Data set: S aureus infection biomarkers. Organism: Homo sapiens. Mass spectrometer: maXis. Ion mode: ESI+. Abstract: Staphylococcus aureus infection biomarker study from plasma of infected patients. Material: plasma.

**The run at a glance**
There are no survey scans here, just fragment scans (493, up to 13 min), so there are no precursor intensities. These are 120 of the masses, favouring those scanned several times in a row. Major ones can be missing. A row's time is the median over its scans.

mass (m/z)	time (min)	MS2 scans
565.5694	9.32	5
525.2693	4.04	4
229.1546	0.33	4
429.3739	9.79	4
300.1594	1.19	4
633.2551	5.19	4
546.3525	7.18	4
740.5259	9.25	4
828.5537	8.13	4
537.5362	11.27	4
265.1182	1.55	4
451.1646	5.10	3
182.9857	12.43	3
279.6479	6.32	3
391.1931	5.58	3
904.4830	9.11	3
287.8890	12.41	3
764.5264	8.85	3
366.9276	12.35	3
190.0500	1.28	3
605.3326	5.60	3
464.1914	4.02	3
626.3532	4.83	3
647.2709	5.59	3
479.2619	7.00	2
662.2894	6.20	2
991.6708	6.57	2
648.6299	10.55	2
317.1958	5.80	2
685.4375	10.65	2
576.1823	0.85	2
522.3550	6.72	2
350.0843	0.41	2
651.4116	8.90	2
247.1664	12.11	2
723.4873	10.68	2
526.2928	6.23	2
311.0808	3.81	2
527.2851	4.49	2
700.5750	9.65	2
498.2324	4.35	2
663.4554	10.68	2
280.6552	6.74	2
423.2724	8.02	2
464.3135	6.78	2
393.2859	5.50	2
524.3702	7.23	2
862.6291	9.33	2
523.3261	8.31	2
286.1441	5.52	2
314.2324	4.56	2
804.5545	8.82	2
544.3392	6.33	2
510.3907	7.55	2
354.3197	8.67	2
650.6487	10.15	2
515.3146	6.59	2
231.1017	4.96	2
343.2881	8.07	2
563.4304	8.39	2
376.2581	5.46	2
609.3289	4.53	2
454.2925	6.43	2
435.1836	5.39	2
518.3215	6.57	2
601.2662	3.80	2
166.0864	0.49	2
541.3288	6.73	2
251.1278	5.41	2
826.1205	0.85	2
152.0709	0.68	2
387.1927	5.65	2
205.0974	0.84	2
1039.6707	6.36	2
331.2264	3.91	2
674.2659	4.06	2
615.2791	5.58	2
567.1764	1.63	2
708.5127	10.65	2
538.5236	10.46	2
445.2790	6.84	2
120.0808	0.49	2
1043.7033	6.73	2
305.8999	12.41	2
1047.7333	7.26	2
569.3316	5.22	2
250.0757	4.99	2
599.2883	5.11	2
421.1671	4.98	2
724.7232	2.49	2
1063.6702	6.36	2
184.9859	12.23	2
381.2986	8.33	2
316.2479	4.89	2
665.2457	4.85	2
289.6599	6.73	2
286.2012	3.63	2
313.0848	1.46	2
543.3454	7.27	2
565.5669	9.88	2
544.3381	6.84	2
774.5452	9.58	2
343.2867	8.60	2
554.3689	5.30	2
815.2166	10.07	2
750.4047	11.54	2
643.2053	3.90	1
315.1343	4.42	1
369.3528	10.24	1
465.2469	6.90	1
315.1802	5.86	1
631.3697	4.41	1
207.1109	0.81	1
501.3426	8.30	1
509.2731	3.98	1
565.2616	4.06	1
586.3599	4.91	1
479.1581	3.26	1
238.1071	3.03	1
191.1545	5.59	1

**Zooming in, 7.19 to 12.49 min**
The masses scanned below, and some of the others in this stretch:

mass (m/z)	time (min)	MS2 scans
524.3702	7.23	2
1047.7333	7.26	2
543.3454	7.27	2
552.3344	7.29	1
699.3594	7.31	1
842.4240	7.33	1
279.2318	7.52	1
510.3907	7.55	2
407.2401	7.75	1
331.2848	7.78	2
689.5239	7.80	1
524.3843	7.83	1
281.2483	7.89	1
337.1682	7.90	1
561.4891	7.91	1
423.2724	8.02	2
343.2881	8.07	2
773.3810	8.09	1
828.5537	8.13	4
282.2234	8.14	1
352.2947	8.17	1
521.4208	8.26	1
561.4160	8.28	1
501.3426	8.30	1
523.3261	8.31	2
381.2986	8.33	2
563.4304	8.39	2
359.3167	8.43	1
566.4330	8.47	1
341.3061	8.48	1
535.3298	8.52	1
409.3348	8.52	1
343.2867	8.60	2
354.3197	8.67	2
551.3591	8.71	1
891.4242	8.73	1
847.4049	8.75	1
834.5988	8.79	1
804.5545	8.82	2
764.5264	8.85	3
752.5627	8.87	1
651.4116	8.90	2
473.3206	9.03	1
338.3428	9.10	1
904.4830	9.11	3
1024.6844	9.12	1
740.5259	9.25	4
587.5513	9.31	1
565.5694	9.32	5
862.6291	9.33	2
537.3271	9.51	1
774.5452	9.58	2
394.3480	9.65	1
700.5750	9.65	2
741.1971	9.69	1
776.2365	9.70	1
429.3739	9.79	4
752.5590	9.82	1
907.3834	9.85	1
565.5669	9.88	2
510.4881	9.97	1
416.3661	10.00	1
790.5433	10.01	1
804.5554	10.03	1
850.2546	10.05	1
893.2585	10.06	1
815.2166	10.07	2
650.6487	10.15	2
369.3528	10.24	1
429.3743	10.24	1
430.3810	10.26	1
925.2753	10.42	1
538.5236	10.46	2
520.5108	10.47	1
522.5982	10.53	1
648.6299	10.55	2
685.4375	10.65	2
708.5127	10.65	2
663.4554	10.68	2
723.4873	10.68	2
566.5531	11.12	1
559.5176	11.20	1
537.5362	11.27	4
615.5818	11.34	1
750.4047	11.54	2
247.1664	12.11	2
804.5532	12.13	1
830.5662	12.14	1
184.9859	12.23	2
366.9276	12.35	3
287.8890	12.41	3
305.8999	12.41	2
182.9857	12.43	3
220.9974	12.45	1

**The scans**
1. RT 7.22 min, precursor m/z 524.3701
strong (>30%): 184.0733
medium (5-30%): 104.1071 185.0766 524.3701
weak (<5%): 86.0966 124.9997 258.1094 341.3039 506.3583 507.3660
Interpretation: Lipid: LPC 18:0 (C26H54NO7P, [M+H]+).
Fragment ions: 104.1071 C5H14NO+; 124.9997 C2H6O4P+; 184.0733 C5H15NO4P+; 524.3701 precursor

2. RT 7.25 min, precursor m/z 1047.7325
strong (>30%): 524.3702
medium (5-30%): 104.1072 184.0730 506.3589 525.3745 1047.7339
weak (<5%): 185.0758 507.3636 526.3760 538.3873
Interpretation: Elutes with scan 1, and the two masses fit one molecule, C26H54NO7P, as [M+H]+ there and [2M+H]+ here. That would make the ion C52H109N2O14P2+.

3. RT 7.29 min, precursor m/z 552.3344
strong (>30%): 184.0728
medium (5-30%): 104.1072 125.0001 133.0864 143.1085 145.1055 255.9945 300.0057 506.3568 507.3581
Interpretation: A weak lead: LPC 18:2;O2, C26H50NO9P, [M+H]+. (p = 0.70).
Fragment ions: 104.1072 C5H14NO+; 125.0001 C2H6O4P+; 133.0864 C6H13O3+; 184.0728 C5H15NO4P+

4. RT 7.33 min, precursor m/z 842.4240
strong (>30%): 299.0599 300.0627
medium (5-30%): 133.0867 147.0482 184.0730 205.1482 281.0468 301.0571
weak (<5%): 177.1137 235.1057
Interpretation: Likely siloxane background ion. (p = 0.95)

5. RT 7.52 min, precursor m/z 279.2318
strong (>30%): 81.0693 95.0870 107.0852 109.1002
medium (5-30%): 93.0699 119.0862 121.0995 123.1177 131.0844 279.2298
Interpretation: Ion formula C18H31O2+; adduct and structure open. A better scan would help confirm this.

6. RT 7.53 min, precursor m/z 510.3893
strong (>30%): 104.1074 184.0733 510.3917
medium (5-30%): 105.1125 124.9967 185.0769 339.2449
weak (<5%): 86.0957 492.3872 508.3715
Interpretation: Probably LPC O-18:0, C26H56NO6P, as [M+H]+. (p = 0.75).
Fragment ions: 104.1074 C5H14NO+; 184.0733 C5H15NO4P+; 510.3917 precursor

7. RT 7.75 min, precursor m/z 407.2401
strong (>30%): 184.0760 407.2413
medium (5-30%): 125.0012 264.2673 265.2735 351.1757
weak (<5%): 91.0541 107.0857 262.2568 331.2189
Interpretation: Low-mass fragments fit 107.0857 C8H11+, 91.0541 C7H7+.

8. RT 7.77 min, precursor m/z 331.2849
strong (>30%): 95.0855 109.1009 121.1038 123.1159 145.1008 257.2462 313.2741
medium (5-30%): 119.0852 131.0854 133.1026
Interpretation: Likely formula C19H38O4 ([M+H]+, ion C19H39O4+). (p = 0.98).
Fragment ions: 95.0855 C7H11+; 109.1009 C8H13+; 119.0852 C9H11+; 131.0854 C10H11+; 133.1026 C10H13+; 145.1008 C11H13+; 313.2741 C19H37O3+ (H2O lost)

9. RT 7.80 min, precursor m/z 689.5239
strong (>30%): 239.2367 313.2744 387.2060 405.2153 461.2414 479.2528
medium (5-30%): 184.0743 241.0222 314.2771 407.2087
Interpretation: Best ion formula, uncertain: C37H74N2O7P+. A better scan would help confirm this. (p = 0.71).
Fragment ions: 184.0743 C5H15NO4P+; 239.2367 C16H31O+; 313.2744 C19H37O3+; 405.2153 C18H34N2O6P+

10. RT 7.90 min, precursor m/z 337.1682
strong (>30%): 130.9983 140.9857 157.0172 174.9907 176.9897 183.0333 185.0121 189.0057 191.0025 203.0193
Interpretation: Likely metal adduct ion. (p = 0.71)

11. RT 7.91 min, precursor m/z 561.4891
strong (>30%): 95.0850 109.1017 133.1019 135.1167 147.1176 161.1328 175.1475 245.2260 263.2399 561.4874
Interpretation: Ion formula C36H65O4+; adduct and structure open. (p = 1.00). Likely class: Fatty Acyls.
Fragment ions: 95.0850 C7H11+; 109.1017 C8H13+; 133.1019 C10H13+; 135.1167 C10H15+; 147.1176 C11H15+; 161.1328 C12H17+; 175.1475 C13H19+; 245.2260 C18H29+; 561.4874 precursor

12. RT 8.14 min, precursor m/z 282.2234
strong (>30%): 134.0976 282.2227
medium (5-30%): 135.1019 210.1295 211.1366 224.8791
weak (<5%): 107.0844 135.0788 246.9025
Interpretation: Tentatively N-phenyl-4-(2,4,4-trimethylpentan-2-yl)aniline, CC(C)(C)CC(C)(C)c1ccc(Nc2ccccc2)cc1 (C20H27N, [M+H]+). (p = 0.57).
Fragment ions: 134.0976 C9H12N+; 210.1295 C15H16N+ (C5H12 lost); 211.1366 C15H17N+•; 282.2227 precursor
Possible structures for C20H27N [M+H]+ (probability): N-phenyl-4-(2,4,4-trimethylpentan-2-yl)aniline, CC(C)(C)CC(C)(C)c1ccc(Nc2ccccc2)cc1, p=57%; DBDPA, CC(C)(C)c1ccc(Nc2ccc(C(C)(C)C)cc2)cc1, p=10%; 4-(2-methylheptan-2-yl)-N-phenylaniline, CCCCCC(C)(C)c1ccc(Nc2ccccc2)cc1, p=6%; something else, p=27%

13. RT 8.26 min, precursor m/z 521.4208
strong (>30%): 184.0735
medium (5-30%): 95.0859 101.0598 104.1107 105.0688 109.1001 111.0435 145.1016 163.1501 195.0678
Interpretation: Low-mass fragments fit 145.1016 C11H13+, 95.0859 C7H11+.

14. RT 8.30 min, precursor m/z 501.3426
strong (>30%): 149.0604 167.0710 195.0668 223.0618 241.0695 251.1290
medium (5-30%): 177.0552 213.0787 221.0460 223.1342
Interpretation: Best ion formula, uncertain: C27H49O8+. This ion alone may not settle the call. (p = 0.71).
Fragment ions: 149.0604 C9H9O2+; 167.0710 C9H11O3+; 177.0552 C10H9O3+; 195.0668 C10H11O4+; 221.0460 C11H9O5+; 223.0618 C11H11O5+; 223.1342 C13H19O3+; 251.1290 C14H19O4+

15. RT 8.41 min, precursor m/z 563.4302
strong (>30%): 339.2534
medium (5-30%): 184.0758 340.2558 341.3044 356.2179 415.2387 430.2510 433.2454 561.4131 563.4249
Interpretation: Best ion formula, uncertain: C32H60NaO6+. A better scan would help confirm this.

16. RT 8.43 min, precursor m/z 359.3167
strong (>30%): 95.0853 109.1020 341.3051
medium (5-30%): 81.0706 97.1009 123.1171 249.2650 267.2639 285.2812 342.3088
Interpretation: Probably MG 18:0, C21H42O4, as [M+H]+. (p = 0.83).
Fragment ions: 81.0706 C6H9+; 95.0853 C7H11+; 97.1009 C7H13+; 109.1020 C8H13+; 123.1171 C9H15+; 285.2812 C18H37O2+ (C3H6O2 lost); 341.3051 C21H41O3+ (H2O lost)

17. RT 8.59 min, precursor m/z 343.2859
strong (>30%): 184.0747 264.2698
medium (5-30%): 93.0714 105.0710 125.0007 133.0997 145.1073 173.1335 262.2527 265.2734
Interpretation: Low-mass fragments fit 105.0710 C8H9+.

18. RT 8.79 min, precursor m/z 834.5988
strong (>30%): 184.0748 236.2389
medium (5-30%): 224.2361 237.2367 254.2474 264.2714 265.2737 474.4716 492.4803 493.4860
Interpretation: Lipid: PC 40:6 (C48H84NO8P, [M+H]+). Sum composition; the individual chains are not resolved.
Fragment ions: 184.0748 C5H15NO4P+; 236.2389 C16H30N+; 254.2474 C16H32NO+; 492.4803 C32H62NO2+

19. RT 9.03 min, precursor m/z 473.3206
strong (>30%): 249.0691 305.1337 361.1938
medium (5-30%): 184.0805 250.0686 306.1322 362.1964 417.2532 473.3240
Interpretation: Tentative formulas, best first: C36H41+ 0.21.

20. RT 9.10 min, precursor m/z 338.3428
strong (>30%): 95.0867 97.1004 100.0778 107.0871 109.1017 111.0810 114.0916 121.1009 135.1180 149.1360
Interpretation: Likely formula C22H43NO ([M+H]+, ion C22H44NO+). (p = 0.95).
Fragment ions: 95.0867 C7H11+; 97.1004 C7H13+; 109.1017 C8H13+; 111.0810 C7H11O+; 114.0916 C6H12NO+; 121.1009 C9H13+; 135.1180 C10H15+

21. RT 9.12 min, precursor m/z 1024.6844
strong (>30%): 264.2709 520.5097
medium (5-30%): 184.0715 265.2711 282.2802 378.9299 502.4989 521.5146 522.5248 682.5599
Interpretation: Likely formula C52H97NO18 ([M+H]+, ion C52H98NO18+). (p = 0.91). Likely class: Sphingolipids. A better scan would help confirm this.
Fragment ions: 264.2709 C18H34N+; 282.2802 C18H36NO+; 502.4989 C34H64NO+; 682.5599 C40H76NO7+
Possible structures for C52H97NO18 [M+H]+ (probability): CCCCCCCCCCCCCC=CC(O)C(COC1OC(CO)C(OC2OC(CO)C(OC3OC(CO)C(O)C(O)C3O)C(O)C2O)C(O)C1O)NC(=O)CCCCCCCCCCCCCCC, p=18%; iGb3Cer d18:1/16:0, CCCCCCCCCCCCCC=CC(O)C(COC1OC(CO)C(OC2OC(CO)C(O)C(OC3OC(CO)C(O)C(O)C3O)C2O)C(O)C1O)NC(=O)CCCCCCCCCCCCCCC, p=9%; CCCCCCCCCCCCCC=CC(O)C(COC1OC(COC2OC(COC3OC(CO)C(O)C(O)C3O)C(O)C(O)C2O)C(O)C(O)C1O)NC(=O)CCCCCCCCCCCCCCC, p=6%; something else, p=67%

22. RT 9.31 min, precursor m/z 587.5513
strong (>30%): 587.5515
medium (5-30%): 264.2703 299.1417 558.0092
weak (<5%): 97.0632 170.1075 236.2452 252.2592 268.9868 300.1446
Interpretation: Ion formula C36H72N2NaO2+; adduct and structure open. This ion alone may not settle the call.

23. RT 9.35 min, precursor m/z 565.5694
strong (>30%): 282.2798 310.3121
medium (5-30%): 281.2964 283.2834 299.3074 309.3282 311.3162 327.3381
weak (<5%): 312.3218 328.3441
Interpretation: [M+H]+ of C36H72N2O2; probably N-[2-(hexadecanoylamino)ethyl]octadecanamide, CCCCCCCCCCCCCCCCCC(=O)NCCNC(=O)CCCCCCCCCCCCCCC or a near isomer. (p = 0.73).
Fragment ions: 281.2964 C18H37N2+; 282.2798 C18H36NO+; 299.3074 C18H39N2O+; 309.3282 C20H41N2+; 310.3121 C20H40NO+; 327.3381 C20H43N2O+

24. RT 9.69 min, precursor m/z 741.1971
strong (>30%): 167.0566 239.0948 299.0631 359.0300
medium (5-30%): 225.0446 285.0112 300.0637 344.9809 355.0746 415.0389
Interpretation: Likely siloxane background ion. (p = 0.95)

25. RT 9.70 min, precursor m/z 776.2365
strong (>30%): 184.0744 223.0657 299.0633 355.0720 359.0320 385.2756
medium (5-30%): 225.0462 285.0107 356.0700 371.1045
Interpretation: Likely siloxane background ion. (p = 0.95)

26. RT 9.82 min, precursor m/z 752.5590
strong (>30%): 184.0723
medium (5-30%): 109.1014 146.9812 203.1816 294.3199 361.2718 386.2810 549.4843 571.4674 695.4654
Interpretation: Best ion formula, uncertain: C43H79NO7P+. (p = 0.80).
Fragment ions: 109.1014 C8H13+; 386.2810 C21H41NO3P+

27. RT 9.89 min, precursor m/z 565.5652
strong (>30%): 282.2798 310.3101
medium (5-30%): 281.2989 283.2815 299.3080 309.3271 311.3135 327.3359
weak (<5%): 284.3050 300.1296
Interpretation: [M+H]+ of C36H72N2O2; probably N-[2-(hexadecanoylamino)ethyl]octadecanamide, CCCCCCCCCCCCCCCCCC(=O)NCCNC(=O)CCCCCCCCCCCCCCC or a near isomer. (p = 0.73). Likely class: Fatty Acyls.
Fragment ions: 282.2798 C18H36NO+; 299.3080 C18H39N2O+; 309.3271 C20H41N2+; 310.3101 C20H40NO+; 327.3359 C20H43N2O+

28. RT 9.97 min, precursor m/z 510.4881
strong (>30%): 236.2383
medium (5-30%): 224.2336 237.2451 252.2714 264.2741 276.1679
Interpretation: Probably Cer 32:1;O2, C32H63NO3, as [M+H]+. (p = 0.83).
Fragment ions: 236.2383 C16H30N+

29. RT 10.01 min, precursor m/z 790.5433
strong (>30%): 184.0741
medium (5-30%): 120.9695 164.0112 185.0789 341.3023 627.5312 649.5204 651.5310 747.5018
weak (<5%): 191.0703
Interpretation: Best ion formula, uncertain: C45H77NO8P+. (p = 0.71). Likely class: Glycerophospholipids.
Fragment ions: 120.9695 C2H2O4P+; 164.0112 C4H7NO4P+; 184.0741 C5H15NO4P+; 649.5204 C43H69O4+; 747.5018 C43H72O8P+ (C2H5N lost)

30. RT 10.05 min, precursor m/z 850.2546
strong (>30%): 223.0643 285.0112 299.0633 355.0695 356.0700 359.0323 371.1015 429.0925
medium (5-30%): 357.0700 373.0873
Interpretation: Likely siloxane background ion. (p = 0.95)

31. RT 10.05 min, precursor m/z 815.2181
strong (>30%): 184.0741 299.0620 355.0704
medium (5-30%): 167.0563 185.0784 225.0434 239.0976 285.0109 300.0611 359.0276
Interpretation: Likely siloxane background ion. A better scan would help confirm this. (p = 0.93)

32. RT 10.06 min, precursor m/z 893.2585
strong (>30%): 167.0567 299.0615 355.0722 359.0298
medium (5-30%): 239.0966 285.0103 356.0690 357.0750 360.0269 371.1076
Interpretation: Likely siloxane background ion. (p = 0.95)

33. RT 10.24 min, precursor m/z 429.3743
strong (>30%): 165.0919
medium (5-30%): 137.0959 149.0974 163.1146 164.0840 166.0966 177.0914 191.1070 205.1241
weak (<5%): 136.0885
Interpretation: Likely formula C29H48O2 ([M+H]+, ion C29H49O2+). (p = 0.74). Likely class: Prenol lipids.
Fragment ions: 137.0959 C9H13O+; 149.0974 C10H13O+; 164.0840 C10H12O2+•; 165.0919 C10H13O2+; 177.0914 C11H13O2+; 191.1070 C12H15O2+; 205.1241 C13H17O2+

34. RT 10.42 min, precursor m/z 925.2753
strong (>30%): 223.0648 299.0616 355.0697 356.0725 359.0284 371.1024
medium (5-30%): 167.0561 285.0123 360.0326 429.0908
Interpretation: Likely siloxane background ion. (p = 0.95)

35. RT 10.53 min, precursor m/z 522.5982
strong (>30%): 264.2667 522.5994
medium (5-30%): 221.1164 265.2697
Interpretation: Ion formula C36H76N+; adduct and structure open. A better scan would help confirm this.

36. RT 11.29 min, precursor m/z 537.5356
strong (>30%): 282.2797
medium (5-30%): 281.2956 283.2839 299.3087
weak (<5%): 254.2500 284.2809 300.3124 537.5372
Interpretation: [M+H]+ of C34H68N2O2; a weak lead is N-[2-(hexadecanoylamino)ethyl]hexadecanamide, CCCCCCCCCCCCCCCC(=O)NCCNC(=O)CCCCCCCCCCCCCCC or something close to it. (p = 0.68). Likely class: Fatty Acyls.
Fragment ions: 281.2956 C18H37N2+; 282.2797 C18H36NO+; 537.5372 precursor

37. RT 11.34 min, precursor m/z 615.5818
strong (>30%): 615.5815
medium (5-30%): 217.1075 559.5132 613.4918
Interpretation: Best ion formula, uncertain: C38H76N2NaO2+. A better scan would help confirm this.

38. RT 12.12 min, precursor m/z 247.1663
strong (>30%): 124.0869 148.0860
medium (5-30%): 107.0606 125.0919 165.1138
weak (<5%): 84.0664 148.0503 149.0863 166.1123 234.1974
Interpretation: Best ion formula, uncertain: C12H19N6+. (p = 0.74).
Fragment ions: 107.0606 C6H7N2+; 124.0869 C6H10N3+; 165.1138 C8H13N4+ (C4H6N2 lost)

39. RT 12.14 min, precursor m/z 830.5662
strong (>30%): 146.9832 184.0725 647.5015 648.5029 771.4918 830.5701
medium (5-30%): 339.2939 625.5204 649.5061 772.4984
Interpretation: Likely formula C46H82NO8P ([M+Na]+, ion C46H82NNaO8P+). (p = 0.74). Likely class: Glycerophospholipids.
Fragment ions: 146.9832 C2H5NaO4P+; 771.4918 C43H73NaO8P+ (C3H9N lost); 772.4984 C43H74NaO8P+•; 830.5701 precursor

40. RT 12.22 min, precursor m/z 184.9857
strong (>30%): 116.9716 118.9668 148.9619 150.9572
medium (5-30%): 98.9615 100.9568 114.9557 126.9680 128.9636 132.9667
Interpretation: Likely inorganic or metal-containing ion. (p = 0.80)

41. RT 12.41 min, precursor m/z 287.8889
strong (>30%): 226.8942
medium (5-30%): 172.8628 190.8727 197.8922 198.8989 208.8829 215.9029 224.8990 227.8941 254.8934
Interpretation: Likely inorganic or metal-containing ion. (p = 0.80)

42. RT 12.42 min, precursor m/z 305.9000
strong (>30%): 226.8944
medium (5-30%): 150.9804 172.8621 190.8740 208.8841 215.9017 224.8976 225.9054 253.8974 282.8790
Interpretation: Likely inorganic or metal-containing ion. (p = 0.80)

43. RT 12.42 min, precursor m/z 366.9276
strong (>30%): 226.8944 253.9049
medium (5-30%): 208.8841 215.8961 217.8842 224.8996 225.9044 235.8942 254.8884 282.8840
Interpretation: Likely inorganic or metal-containing ion. (p = 0.80)

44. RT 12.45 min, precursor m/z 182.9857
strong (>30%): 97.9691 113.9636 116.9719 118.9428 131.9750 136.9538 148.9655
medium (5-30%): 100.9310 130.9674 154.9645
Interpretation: Likely inorganic or metal-containing ion. (p = 0.80)

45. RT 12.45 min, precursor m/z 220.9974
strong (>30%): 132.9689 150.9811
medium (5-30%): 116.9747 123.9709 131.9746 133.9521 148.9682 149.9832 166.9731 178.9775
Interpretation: Likely inorganic or metal-containing ion. (p = 0.80)

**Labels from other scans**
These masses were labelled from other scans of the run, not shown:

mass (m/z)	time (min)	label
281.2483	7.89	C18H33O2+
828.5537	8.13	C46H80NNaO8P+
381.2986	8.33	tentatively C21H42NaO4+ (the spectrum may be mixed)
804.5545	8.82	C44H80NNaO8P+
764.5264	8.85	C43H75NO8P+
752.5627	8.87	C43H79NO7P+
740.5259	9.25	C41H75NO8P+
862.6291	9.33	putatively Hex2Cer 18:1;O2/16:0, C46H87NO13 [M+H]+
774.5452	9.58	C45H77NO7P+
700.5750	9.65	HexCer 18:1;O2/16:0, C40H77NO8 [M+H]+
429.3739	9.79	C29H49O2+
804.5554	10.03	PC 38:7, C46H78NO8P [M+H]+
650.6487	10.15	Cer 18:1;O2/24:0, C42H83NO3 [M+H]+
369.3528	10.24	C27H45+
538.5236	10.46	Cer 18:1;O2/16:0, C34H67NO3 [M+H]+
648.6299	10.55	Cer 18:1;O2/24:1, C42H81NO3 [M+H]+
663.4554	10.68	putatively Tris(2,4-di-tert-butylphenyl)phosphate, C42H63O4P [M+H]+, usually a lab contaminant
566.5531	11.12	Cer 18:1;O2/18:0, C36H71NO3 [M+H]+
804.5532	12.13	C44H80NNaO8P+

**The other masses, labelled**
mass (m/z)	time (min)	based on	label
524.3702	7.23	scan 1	LPC 18:0, C26H54NO7P [M+H]+
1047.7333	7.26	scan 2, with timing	probably [2M+H]+ of the molecule that gives 524.3702 (LPC 18:0)
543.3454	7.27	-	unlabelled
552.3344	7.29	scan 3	tentatively LPC 18:2;O2, C26H50NO9P [M+H]+
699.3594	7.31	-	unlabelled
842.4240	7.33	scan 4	probably a siloxane background ion
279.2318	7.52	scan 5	probably C18H31O2+
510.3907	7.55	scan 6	likely LPC O-18:0, C26H56NO6P [M+H]+
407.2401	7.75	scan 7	unlabelled
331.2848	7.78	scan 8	probably C19H38O4 [M+H]+
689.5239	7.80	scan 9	tentatively C37H74N2O7P+
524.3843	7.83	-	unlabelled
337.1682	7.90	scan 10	probably a metal adduct ion
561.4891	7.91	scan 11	C36H65O4+
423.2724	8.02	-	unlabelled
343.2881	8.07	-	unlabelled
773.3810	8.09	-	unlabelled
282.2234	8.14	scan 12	tentatively N-phenyl-4-(2,4,4-trimethylpentan-2-yl)aniline, C20H27N [M+H]+, usually a lab contaminant
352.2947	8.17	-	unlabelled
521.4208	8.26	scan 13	unlabelled
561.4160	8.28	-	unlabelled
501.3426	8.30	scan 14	tentatively C27H49O8+
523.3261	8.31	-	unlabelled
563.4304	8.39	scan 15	tentatively C32H60NaO6+
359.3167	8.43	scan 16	likely MG 18:0, C21H42O4 [M+H]+
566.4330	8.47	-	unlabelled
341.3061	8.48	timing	probably [M+H-H2O]+ of the molecule that gives 359.3167 (likely MG 18:0)
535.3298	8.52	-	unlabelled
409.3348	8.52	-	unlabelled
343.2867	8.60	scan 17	unlabelled
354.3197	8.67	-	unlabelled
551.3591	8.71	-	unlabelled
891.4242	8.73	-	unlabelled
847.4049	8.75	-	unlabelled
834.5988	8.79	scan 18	PC 40:6, C48H84NO8P [M+H]+
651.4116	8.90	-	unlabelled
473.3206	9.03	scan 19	unlabelled
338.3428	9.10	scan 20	probably C22H43NO [M+H]+
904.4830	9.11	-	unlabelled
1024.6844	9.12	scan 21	probably C52H97NO18 [M+H]+
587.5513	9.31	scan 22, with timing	probably [M+Na]+ of the molecule that gives 565.5694 (likely N-[2-(hexadecanoylamino)ethyl]octadecanamide or an isomer), usually a lab contaminant
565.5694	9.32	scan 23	likely N-[2-(hexadecanoylamino)ethyl]octadecanamide or an isomer, C36H72N2O2 [M+H]+, usually a lab contaminant
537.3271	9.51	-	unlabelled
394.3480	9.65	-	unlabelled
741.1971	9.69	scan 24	probably a siloxane background ion
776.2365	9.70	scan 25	probably a siloxane background ion
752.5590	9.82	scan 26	tentatively C43H79NO7P+
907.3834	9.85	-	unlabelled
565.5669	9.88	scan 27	likely N-[2-(hexadecanoylamino)ethyl]octadecanamide or an isomer, C36H72N2O2 [M+H]+, usually a lab contaminant
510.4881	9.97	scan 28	likely Cer 32:1;O2, C32H63NO3 [M+H]+
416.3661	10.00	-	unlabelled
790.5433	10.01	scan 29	tentatively C45H77NO8P+
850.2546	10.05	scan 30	probably a siloxane background ion
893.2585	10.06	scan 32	probably a siloxane background ion
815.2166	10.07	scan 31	probably a siloxane background ion
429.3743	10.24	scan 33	probably C29H48O2 [M+H]+
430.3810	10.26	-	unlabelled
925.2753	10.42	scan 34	probably a siloxane background ion
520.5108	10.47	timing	probably [M+H-H2O]+ of the molecule that gives 538.5236 (Cer 18:1;O2/16:0)
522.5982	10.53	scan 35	probably C36H76N+
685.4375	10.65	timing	probably [M+Na]+ of the molecule that gives 663.4554 (putatively Tris(2,4-di-tert-butylphenyl)phosphate), usually a lab contaminant
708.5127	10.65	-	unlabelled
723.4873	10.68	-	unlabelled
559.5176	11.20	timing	probably [M+Na]+ of the molecule that gives 537.5362 (tentatively N-[2-(hexadecanoylamino)ethyl]hexadecanamide or an isomer), usually a lab contaminant
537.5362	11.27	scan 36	tentatively N-[2-(hexadecanoylamino)ethyl]hexadecanamide or an isomer, C34H68N2O2 [M+H]+, usually a lab contaminant
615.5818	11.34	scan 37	tentatively C38H76N2NaO2+
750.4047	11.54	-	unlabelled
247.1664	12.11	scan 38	tentatively C12H19N6+
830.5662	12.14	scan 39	probably C46H82NO8P [M+Na]+
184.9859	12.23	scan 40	probably an inorganic or metal-containing ion
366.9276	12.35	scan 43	probably an inorganic or metal-containing ion
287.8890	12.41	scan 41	probably an inorganic or metal-containing ion
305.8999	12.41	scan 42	probably an inorganic or metal-containing ion
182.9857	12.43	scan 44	probably an inorganic or metal-containing ion
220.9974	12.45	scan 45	probably an inorganic or metal-containing ion

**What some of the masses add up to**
- At 7.23 min, 2 masses probably come from one molecule, LPC 18:0 (C26H54NO7P): 524.3702 [M+H]+ and 1047.7333 [2M+H]+.
- At 8.43 min, 2 masses probably come from one molecule, likely MG 18:0 (C21H42O4): 359.3167 [M+H]+ and 341.3061 [M+H-H2O]+.
- At 9.32 min, 2 masses probably come from one molecule, likely N-[2-(hexadecanoylamino)ethyl]octadecanamide or an isomer (C36H72N2O2), usually a lab contaminant: 565.5694 [M+H]+ and 587.5513 [M+Na]+.
- At 10.46 min, 2 masses probably come from one molecule, Cer 18:1;O2/16:0 (C34H67NO3): 538.5236 [M+H]+ and 520.5108 [M+H-H2O]+.
- At 10.68 min, 2 masses probably come from one molecule, putatively Tris(2,4-di-tert-butylphenyl)phosphate (C42H63O4P), usually a lab contaminant: 663.4554 [M+H]+ and 685.4375 [M+Na]+.
- At 11.27 min, 2 masses probably come from one molecule, tentatively N-[2-(hexadecanoylamino)ethyl]hexadecanamide or an isomer (C34H68N2O2), usually a lab contaminant: 537.5362 [M+H]+ and 559.5176 [M+Na]+.